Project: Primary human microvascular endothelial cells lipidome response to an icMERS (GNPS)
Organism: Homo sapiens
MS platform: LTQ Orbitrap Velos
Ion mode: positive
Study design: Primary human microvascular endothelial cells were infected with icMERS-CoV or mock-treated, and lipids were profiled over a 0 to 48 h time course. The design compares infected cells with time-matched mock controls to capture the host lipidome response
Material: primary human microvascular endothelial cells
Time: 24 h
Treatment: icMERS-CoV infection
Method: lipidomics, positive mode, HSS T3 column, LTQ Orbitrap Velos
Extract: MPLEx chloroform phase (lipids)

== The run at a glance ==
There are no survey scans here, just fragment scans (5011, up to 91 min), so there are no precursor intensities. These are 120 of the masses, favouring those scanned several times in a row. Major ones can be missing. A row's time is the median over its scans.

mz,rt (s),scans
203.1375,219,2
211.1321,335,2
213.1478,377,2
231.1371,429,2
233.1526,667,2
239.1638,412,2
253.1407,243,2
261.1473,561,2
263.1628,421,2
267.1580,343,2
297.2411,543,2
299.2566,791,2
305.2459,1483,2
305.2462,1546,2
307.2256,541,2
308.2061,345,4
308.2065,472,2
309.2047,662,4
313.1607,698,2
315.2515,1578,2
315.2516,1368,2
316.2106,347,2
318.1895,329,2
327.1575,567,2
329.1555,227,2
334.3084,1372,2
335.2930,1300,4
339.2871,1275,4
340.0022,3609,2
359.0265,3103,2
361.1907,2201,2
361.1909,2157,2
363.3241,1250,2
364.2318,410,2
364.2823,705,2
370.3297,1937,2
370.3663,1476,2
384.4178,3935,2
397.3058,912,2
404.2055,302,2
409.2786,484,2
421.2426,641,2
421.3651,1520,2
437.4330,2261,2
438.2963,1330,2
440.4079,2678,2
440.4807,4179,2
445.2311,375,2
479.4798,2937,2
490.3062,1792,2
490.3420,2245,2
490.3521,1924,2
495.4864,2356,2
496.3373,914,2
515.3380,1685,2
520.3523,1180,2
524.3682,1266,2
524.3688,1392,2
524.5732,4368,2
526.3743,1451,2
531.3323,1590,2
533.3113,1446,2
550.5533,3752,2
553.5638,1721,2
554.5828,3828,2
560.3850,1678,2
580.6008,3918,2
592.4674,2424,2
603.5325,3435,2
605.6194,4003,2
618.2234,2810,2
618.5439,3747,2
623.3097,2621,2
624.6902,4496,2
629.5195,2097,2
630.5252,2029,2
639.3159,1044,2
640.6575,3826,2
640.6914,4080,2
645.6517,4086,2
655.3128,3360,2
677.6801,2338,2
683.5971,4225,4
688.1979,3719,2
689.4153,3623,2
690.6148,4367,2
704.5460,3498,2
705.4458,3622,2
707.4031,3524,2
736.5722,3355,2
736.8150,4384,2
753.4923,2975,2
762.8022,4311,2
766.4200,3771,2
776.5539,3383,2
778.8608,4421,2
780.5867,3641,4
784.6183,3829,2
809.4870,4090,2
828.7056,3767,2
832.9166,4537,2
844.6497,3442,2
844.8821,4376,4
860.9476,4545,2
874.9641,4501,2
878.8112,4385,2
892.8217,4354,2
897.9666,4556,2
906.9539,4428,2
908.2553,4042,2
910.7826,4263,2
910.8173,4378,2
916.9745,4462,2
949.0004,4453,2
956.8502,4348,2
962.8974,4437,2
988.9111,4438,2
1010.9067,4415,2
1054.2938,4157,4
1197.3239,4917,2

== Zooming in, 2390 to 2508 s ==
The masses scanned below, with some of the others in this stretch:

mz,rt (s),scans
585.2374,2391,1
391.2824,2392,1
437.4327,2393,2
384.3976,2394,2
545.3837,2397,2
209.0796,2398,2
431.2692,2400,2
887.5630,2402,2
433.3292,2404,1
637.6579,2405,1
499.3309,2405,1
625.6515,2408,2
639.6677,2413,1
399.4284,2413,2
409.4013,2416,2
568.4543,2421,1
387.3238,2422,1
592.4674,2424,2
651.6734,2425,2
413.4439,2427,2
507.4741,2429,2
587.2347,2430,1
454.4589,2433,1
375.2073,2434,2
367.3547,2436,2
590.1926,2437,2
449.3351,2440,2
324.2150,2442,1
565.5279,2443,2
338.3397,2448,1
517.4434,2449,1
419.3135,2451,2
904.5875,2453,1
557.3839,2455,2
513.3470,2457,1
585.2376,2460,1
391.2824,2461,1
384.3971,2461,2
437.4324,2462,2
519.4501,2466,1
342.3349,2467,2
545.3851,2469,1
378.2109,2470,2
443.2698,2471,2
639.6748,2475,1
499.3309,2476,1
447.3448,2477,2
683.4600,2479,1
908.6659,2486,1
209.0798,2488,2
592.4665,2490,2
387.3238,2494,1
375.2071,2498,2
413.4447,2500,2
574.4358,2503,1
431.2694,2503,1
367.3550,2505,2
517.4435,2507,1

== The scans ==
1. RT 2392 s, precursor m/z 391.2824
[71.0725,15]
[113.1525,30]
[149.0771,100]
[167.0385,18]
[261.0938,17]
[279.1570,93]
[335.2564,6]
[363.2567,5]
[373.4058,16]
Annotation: C24H39O4+; most likely C24H38O4 as [M+H]+. No structure assigned. Much of the strong signal is not assigned to this ion.

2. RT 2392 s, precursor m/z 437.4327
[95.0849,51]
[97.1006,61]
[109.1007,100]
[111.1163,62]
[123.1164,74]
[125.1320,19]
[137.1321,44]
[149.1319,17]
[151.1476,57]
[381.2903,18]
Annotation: C29H57O2+; most likely C29H56O2 as [M+H]+. No structure assigned. (p = 0.86).
Annotated peaks:
  m/z 95.0849 C7H11+
  m/z 97.1006 C7H13+
  m/z 109.1007 C8H13+
  m/z 111.1163 C8H15+
  m/z 123.1164 C9H15+
  m/z 125.1320 C9H17+
  m/z 137.1321 C10H17+
  m/z 149.1319 C11H17+
  m/z 151.1476 C11H19+

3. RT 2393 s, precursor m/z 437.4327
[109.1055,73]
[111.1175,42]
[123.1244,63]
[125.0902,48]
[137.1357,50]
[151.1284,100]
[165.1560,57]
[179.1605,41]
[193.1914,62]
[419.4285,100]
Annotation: Ion formula C29H57O2+; adduct and structure open. This scan alone may not settle the call. Much of the strong signal is not assigned to this ion.

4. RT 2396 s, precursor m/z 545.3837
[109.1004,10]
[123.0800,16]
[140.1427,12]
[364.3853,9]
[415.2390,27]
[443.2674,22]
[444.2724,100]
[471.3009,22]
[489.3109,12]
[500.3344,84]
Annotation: Fragments with one fitting formula: 140.1427 C9H18N+, 123.0800 C8H11O+, 109.1004 C8H13+. No formula scored well. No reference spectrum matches.

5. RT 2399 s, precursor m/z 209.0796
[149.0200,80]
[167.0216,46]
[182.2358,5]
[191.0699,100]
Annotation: C11H13O4+; most likely C11H12O4 as [M+H]+. No structure assigned.

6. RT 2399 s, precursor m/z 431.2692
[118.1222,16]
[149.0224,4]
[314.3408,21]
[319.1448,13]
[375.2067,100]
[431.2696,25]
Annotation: Neutral losses: C4H8 to 375.2067. Fragments with one fitting formula: 118.1222 C6H16NO+. No formula scored well. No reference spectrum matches.

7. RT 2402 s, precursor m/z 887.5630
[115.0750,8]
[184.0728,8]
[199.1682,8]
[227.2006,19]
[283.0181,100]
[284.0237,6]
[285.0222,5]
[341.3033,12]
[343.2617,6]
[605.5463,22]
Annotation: Best ion formula, uncertain: C47H84O13P+. This scan alone may not settle the call.

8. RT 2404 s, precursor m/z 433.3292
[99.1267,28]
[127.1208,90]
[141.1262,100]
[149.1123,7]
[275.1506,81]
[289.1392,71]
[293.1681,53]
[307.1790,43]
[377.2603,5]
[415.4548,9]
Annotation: Best ion formula, uncertain: C27H45O4+. Much of the strong signal is not assigned to this ion.

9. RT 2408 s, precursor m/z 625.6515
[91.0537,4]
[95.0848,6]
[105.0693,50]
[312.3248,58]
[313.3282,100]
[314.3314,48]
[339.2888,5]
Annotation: The ion at 313.3282 would be the monomer if this is a proton-bound dimer. Fragments with one fitting formula: 105.0693 C8H9+, 95.0848 C7H11+. No formula scored well. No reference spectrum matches.

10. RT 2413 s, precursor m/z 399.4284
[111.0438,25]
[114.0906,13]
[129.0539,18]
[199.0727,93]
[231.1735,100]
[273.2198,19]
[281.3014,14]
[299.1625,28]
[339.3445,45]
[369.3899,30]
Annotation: Fragments with one fitting formula: 129.0539 C6H9O3+, 114.0906 C6H12NO+, 111.0438 C6H7O2+. No formula scored well. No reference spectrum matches.

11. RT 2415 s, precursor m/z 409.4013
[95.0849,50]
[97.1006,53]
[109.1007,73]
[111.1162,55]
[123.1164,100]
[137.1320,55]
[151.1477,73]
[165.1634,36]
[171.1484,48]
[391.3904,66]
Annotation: C27H53O2+; most likely C27H52O2 as [M+H]+. No structure assigned. (p = 0.92).
Annotated peaks:
  m/z 95.0849 C7H11+
  m/z 97.1006 C7H13+
  m/z 109.1007 C8H13+
  m/z 111.1162 C8H15+
  m/z 123.1164 C9H15+
  m/z 137.1320 C10H17+
  m/z 151.1477 C11H19+
  m/z 165.1634 C12H21+

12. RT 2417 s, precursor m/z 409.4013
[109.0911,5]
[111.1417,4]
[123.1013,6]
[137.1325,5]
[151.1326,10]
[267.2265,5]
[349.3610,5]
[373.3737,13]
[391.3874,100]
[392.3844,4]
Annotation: Ion formula C27H53O2+; adduct and structure open. This scan alone may not settle the call.

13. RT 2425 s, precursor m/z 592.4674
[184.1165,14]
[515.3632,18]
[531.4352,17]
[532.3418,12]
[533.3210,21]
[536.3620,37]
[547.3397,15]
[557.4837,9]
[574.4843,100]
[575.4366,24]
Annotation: Ion formula C32H67NO6P+; adduct and structure open. This scan alone may not settle the call.

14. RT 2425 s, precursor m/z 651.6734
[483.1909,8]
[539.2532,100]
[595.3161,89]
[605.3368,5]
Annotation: Ion formula C42H87N2O2+; adduct and structure open. This scan alone may not settle the call. Much of the strong signal is not assigned to this ion.

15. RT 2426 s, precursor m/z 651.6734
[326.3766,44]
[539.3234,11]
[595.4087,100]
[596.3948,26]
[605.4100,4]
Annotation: Ion formula C42H87N2O2+; adduct and structure open. This scan alone may not settle the call. Much of the strong signal is not assigned to this ion.

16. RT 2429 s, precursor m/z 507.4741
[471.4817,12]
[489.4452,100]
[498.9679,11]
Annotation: Ion formula C33H63O3+; adduct and structure open. This scan alone may not settle the call. Much of the strong signal is not assigned to this ion.

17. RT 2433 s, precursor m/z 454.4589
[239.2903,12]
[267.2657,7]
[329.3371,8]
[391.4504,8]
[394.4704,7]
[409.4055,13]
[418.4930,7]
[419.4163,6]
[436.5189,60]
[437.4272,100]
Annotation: Best ion formula, uncertain: C29H60NO2+. This scan alone may not settle the call.

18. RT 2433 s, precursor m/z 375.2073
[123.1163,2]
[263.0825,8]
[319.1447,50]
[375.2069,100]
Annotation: Neutral losses: C4H8 to 319.1447. Ranked ion formulas (unconfirmed): C22H32O3P+ 0.09. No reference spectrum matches.

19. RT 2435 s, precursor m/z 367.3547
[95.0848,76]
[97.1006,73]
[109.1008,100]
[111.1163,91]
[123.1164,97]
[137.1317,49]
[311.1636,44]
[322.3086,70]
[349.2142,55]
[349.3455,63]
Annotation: Best ion formula, uncertain: C24H47O2+. This scan alone may not settle the call. (p = 0.78).
Annotated peaks:
  m/z 95.0848 C7H11+
  m/z 97.1006 C7H13+
  m/z 109.1008 C8H13+
  m/z 111.1163 C8H15+
  m/z 123.1164 C9H15+
  m/z 137.1317 C10H17+
  m/z 349.3455 C24H45O+ (loss of H2O)

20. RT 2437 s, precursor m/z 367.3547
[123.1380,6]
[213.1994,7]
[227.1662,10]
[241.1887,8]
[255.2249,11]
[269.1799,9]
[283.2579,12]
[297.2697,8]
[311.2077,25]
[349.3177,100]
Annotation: Ion formula C24H47O2+; adduct and structure open. This scan alone may not settle the call. Much of the strong signal is not assigned to this ion.

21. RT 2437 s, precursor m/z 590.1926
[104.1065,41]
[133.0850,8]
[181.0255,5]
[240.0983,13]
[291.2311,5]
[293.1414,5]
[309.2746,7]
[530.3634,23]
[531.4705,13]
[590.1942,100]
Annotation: Fragments with one fitting formula: 104.1065 C5H14NO+. Possible markers: 104.1065 (choline). No formula scored well. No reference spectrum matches.

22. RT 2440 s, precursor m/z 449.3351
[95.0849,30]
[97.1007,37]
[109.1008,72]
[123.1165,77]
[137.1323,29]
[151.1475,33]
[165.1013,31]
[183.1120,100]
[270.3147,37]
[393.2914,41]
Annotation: Ranked ion formulas (unconfirmed): C26H45N2O4+ 0.76. Top candidate: [M+H]+ of C26H44N2O4. Under C26H45N2O4+: assigned product ions: 270.3147 C18H40N+, 183.1120 C9H15N2O2+, 165.1013 C9H13N2O+, 151.1475 C11H19+, 137.1323 C10H17+, 123.1165 C9H15+, 109.1008 C8H13+, 97.1007 C7H13+, 95.0849 C7H11+. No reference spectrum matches.

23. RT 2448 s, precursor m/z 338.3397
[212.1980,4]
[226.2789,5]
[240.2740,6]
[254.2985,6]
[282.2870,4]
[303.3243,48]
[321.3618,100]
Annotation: Ion formula C22H44NO+; adduct and structure open. This scan alone may not settle the call. Much of the strong signal is not assigned to this ion.

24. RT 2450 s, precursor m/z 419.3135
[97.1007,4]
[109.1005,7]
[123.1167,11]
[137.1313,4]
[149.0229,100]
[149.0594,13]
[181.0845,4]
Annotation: C26H43O4+; most likely C26H42O4 as [M+H]+. No structure assigned. (p = 0.97).
Ranked candidates for C26H42O4 [M+H]+:
  24% Diisononyl phthalate, CC(C)CCCCCCOC(=O)c1ccccc1C(=O)OCCCCCCC(C)C
  7% 2-(16-methylheptadecoxycarbonyl)benzoic acid, CC(C)CCCCCCCCCCCCCCCOC(=O)c1ccccc1C(=O)O
  6% 2-octadecoxycarbonylbenzoic acid, CCCCCCCCCCCCCCCCCCOC(=O)c1ccccc1C(=O)O
  4% Octyl decyl phthalate, CCCCCCCCCCOC(=O)c1ccccc1C(=O)OCCCCCCCC
  3% bis(2,3-dimethylheptan-2-yl) benzene-1,2-dicarboxylate, CCCCC(C)C(C)(C)OC(=O)c1ccccc1C(=O)OC(C)(C)C(C)CCCC
  56% none of these
Annotated peaks:
  m/z 97.1007 C7H13+
  m/z 109.1005 C8H13+
  m/z 123.1167 C9H15+
  m/z 137.1313 C10H17+
  m/z 149.0229 C8H5O3+
  m/z 149.0594 C9H9O2+
  m/z 181.0845 C10H13O3+

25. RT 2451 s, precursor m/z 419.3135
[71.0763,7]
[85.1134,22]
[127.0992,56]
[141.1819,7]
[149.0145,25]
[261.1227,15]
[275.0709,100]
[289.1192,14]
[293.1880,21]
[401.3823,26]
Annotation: Ion formula C26H43O4+; adduct and structure open. This scan alone may not settle the call. Much of the strong signal is not assigned to this ion.

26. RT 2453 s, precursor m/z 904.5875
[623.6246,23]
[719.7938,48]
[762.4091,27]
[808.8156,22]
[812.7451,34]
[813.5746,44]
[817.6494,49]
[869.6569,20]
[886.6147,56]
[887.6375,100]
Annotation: Best ion formula, uncertain: C47H87NO13P+. Much of the strong signal is not assigned to this ion.

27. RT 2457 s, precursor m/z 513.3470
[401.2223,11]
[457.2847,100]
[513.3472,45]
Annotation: Best ion formula, uncertain: C32H50O3P+. (p = 0.72).
Ranked candidates for C32H49O3P [M+H]+:
  12% CC(C)COp1oc2c(C(C)(C)C)cc(C(C)(C)C)cc2c2cc(C(C)(C)C)cc(C(C)(C)C)c2o1
  8% CCCCOp1oc2c(C(C)(C)C)cc(C(C)(C)C)cc2c2cc(C(C)(C)C)cc(C(C)(C)C)c2o1 (in silico)
  4% CC(C)COp1oc2c(CC(C)C)cc(CC(C)C)cc2c2cc(CC(C)C)cc(CC(C)C)c2o1
  76% none of these
Annotated peaks:
  m/z 401.2223 C24H34O3P+
  m/z 457.2847 C28H42O3P+ (loss of C4H8)
  m/z 513.3472 precursor

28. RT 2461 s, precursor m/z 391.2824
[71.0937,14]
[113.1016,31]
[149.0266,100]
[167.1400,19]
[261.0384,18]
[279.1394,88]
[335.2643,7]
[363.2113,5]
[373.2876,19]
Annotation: Best ion formula, uncertain: C24H39O4+. Much of the strong signal is not assigned to this ion.

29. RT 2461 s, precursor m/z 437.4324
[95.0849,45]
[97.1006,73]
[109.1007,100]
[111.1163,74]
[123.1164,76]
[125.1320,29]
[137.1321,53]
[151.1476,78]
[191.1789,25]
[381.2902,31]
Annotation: C29H57O2+; most likely C29H56O2 as [M+H]+. No structure assigned. (p = 0.86).
Annotated peaks:
  m/z 95.0849 C7H11+
  m/z 97.1006 C7H13+
  m/z 109.1007 C8H13+
  m/z 111.1163 C8H15+
  m/z 123.1164 C9H15+
  m/z 125.1320 C9H17+
  m/z 137.1321 C10H17+
  m/z 151.1476 C11H19+
  m/z 191.1789 C14H23+

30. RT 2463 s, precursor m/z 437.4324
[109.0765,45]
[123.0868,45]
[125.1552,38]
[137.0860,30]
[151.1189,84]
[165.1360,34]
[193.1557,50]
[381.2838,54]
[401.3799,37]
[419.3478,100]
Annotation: Ion formula C29H57O2+; adduct and structure open. This scan alone may not settle the call. Much of the strong signal is not assigned to this ion.

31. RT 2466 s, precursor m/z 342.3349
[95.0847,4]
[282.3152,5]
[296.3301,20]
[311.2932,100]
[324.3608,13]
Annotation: Ion formula C21H44NO2+; adduct and structure open. (p = 1.00).
Annotated peaks:
  m/z 95.0847 C7H11+
  m/z 282.3152 C19H40N+ (loss of C2H4O2)
  m/z 296.3301 C20H42N+ (loss of CH2O2)
  m/z 311.2932 C20H39O2+ (loss of CH5N)

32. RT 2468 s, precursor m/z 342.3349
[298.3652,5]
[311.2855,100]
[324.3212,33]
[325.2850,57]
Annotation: Best ion formula, uncertain: C21H44NO2+.

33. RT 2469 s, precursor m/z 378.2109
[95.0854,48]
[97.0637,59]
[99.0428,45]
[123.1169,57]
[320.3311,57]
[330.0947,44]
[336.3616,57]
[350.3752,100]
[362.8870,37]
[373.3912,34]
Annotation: Best ion formula, uncertain: C17H32NO8+. This spectrum alone may not be enough to confirm it.

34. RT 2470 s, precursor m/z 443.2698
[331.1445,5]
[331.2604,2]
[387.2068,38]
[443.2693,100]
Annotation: Best ion formula, uncertain: C27H40O3P+. (p = 0.53). Likely class: Benzene and substituted derivatives.
Annotated peaks:
  m/z 331.1445 C19H24O3P+
  m/z 387.2068 C23H32O3P+ (loss of C4H8)
  m/z 443.2693 precursor

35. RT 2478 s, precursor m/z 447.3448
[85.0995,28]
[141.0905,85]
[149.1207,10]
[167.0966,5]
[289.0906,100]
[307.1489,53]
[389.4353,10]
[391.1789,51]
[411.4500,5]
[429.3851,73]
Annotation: Best ion formula, uncertain: C28H47O4+. Much of the strong signal is not assigned to this ion.

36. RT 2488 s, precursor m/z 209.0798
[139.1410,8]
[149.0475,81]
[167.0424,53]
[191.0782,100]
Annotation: Best ion formula, uncertain: C11H13O4+. Much of the strong signal is not assigned to this ion.

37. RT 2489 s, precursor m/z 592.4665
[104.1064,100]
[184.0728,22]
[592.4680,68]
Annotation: [M+H]+ of LPC O-24:1, C32H66NO6P. (p = 0.94).
Annotated peaks:
  m/z 104.1064 C5H14NO+
  m/z 184.0728 C5H15NO4P+
  m/z 592.4680 precursor

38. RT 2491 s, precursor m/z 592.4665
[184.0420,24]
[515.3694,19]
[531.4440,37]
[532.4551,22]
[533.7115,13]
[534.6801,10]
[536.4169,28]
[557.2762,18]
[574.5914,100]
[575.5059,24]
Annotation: Ion formula C32H67NO6P+; adduct and structure open. This scan alone may not settle the call.

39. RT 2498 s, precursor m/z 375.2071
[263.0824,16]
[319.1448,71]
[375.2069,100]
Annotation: Neutral losses: C4H8 to 319.1448. Ranked ion formulas (unconfirmed): C23H32ClO2+ 0.33. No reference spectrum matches.

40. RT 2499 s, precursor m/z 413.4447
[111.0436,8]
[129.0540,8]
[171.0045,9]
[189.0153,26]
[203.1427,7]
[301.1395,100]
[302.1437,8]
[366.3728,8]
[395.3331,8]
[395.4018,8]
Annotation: Fragments with one fitting formula: 129.0540 C6H9O3+, 111.0436 C6H7O2+. No formula scored well. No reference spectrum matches.

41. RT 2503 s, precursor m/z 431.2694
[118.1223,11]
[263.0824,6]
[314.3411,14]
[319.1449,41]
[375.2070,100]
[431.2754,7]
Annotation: Neutral losses: C4H8 to 375.2070. Fragments with one fitting formula: 118.1223 C6H16NO+. No formula scored well. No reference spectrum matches.

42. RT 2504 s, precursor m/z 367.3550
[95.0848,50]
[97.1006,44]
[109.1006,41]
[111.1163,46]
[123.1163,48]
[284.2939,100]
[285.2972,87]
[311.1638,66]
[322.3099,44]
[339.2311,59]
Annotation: C24H47O2+; most likely C24H46O2 as [M+H]+. No structure assigned.

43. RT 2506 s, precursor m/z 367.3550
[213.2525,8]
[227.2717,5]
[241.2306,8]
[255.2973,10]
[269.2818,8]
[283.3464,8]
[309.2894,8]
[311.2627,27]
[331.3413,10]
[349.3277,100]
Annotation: Best ion formula, uncertain: C24H47O2+. Much of the strong signal is not assigned to this ion.

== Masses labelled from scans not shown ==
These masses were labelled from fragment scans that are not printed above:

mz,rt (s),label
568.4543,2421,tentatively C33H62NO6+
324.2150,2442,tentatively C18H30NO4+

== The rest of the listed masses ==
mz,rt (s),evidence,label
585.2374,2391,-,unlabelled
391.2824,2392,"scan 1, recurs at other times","probably C24H38O4 [M+H]+ (the spectrum may be mixed) (perhaps background, or a peak's tail)"
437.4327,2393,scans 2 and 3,probably C29H56O2 [M+H]+
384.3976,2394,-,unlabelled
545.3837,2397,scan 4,unlabelled
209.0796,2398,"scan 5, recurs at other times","probably C11H12O4 [M+H]+ (perhaps background, or a peak's tail)"
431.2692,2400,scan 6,unlabelled
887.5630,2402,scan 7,tentatively C47H84O13P+
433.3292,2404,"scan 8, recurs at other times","tentatively C27H45O4+ (the spectrum may be mixed) (perhaps background, or a peak's tail)"
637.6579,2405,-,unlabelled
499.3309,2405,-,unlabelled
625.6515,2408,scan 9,unlabelled
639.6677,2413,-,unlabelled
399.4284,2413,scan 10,unlabelled
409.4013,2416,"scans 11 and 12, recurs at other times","probably C27H52O2 [M+H]+ (perhaps background, or a peak's tail)"
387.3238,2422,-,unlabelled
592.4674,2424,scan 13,probably C32H67NO6P+
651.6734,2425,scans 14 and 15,probably C42H87N2O2+ (the spectrum may be mixed)
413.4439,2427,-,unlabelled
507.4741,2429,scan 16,probably C33H63O3+ (the spectrum may be mixed)
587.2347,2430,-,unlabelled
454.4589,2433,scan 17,tentatively C29H60NO2+
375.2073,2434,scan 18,unlabelled
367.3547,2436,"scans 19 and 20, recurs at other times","tentatively C24H47O2+ (perhaps background, or a peak's tail)"
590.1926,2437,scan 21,unlabelled
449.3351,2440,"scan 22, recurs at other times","unlabelled (perhaps background, or a peak's tail)"
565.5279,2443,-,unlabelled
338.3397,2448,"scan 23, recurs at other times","probably C22H44NO+ (the spectrum may be mixed) (perhaps background, or a peak's tail)"
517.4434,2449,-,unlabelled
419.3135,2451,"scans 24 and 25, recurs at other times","probably C26H42O4 [M+H]+ (perhaps background, or a peak's tail)"
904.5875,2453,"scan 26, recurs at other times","tentatively C47H87NO13P+ (the spectrum may be mixed) (perhaps background, or a peak's tail)"
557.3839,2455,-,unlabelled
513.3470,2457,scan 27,tentatively C32H50O3P+
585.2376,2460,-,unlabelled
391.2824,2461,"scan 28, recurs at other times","tentatively C24H39O4+ (the spectrum may be mixed) (perhaps background, or a peak's tail)"
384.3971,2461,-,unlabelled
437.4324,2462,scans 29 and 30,probably C29H56O2 [M+H]+
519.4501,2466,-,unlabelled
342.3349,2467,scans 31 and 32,C21H44NO2+
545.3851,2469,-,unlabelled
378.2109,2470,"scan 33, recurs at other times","tentatively C17H32NO8+ (perhaps background, or a peak's tail)"
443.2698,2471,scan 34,tentatively C27H40O3P+
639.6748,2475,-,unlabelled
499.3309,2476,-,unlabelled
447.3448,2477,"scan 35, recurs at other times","tentatively C28H47O4+ (the spectrum may be mixed) (perhaps background, or a peak's tail)"
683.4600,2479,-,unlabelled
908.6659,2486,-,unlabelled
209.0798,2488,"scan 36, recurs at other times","tentatively C11H13O4+ (the spectrum may be mixed) (perhaps background, or a peak's tail)"
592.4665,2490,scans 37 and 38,"LPC O-24:1, C32H66NO6P [M+H]+"
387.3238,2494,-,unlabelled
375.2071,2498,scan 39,unlabelled
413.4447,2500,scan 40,unlabelled
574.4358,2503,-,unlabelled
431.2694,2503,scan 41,unlabelled
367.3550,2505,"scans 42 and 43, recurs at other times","probably C24H46O2 [M+H]+ (perhaps background, or a peak's tail)"
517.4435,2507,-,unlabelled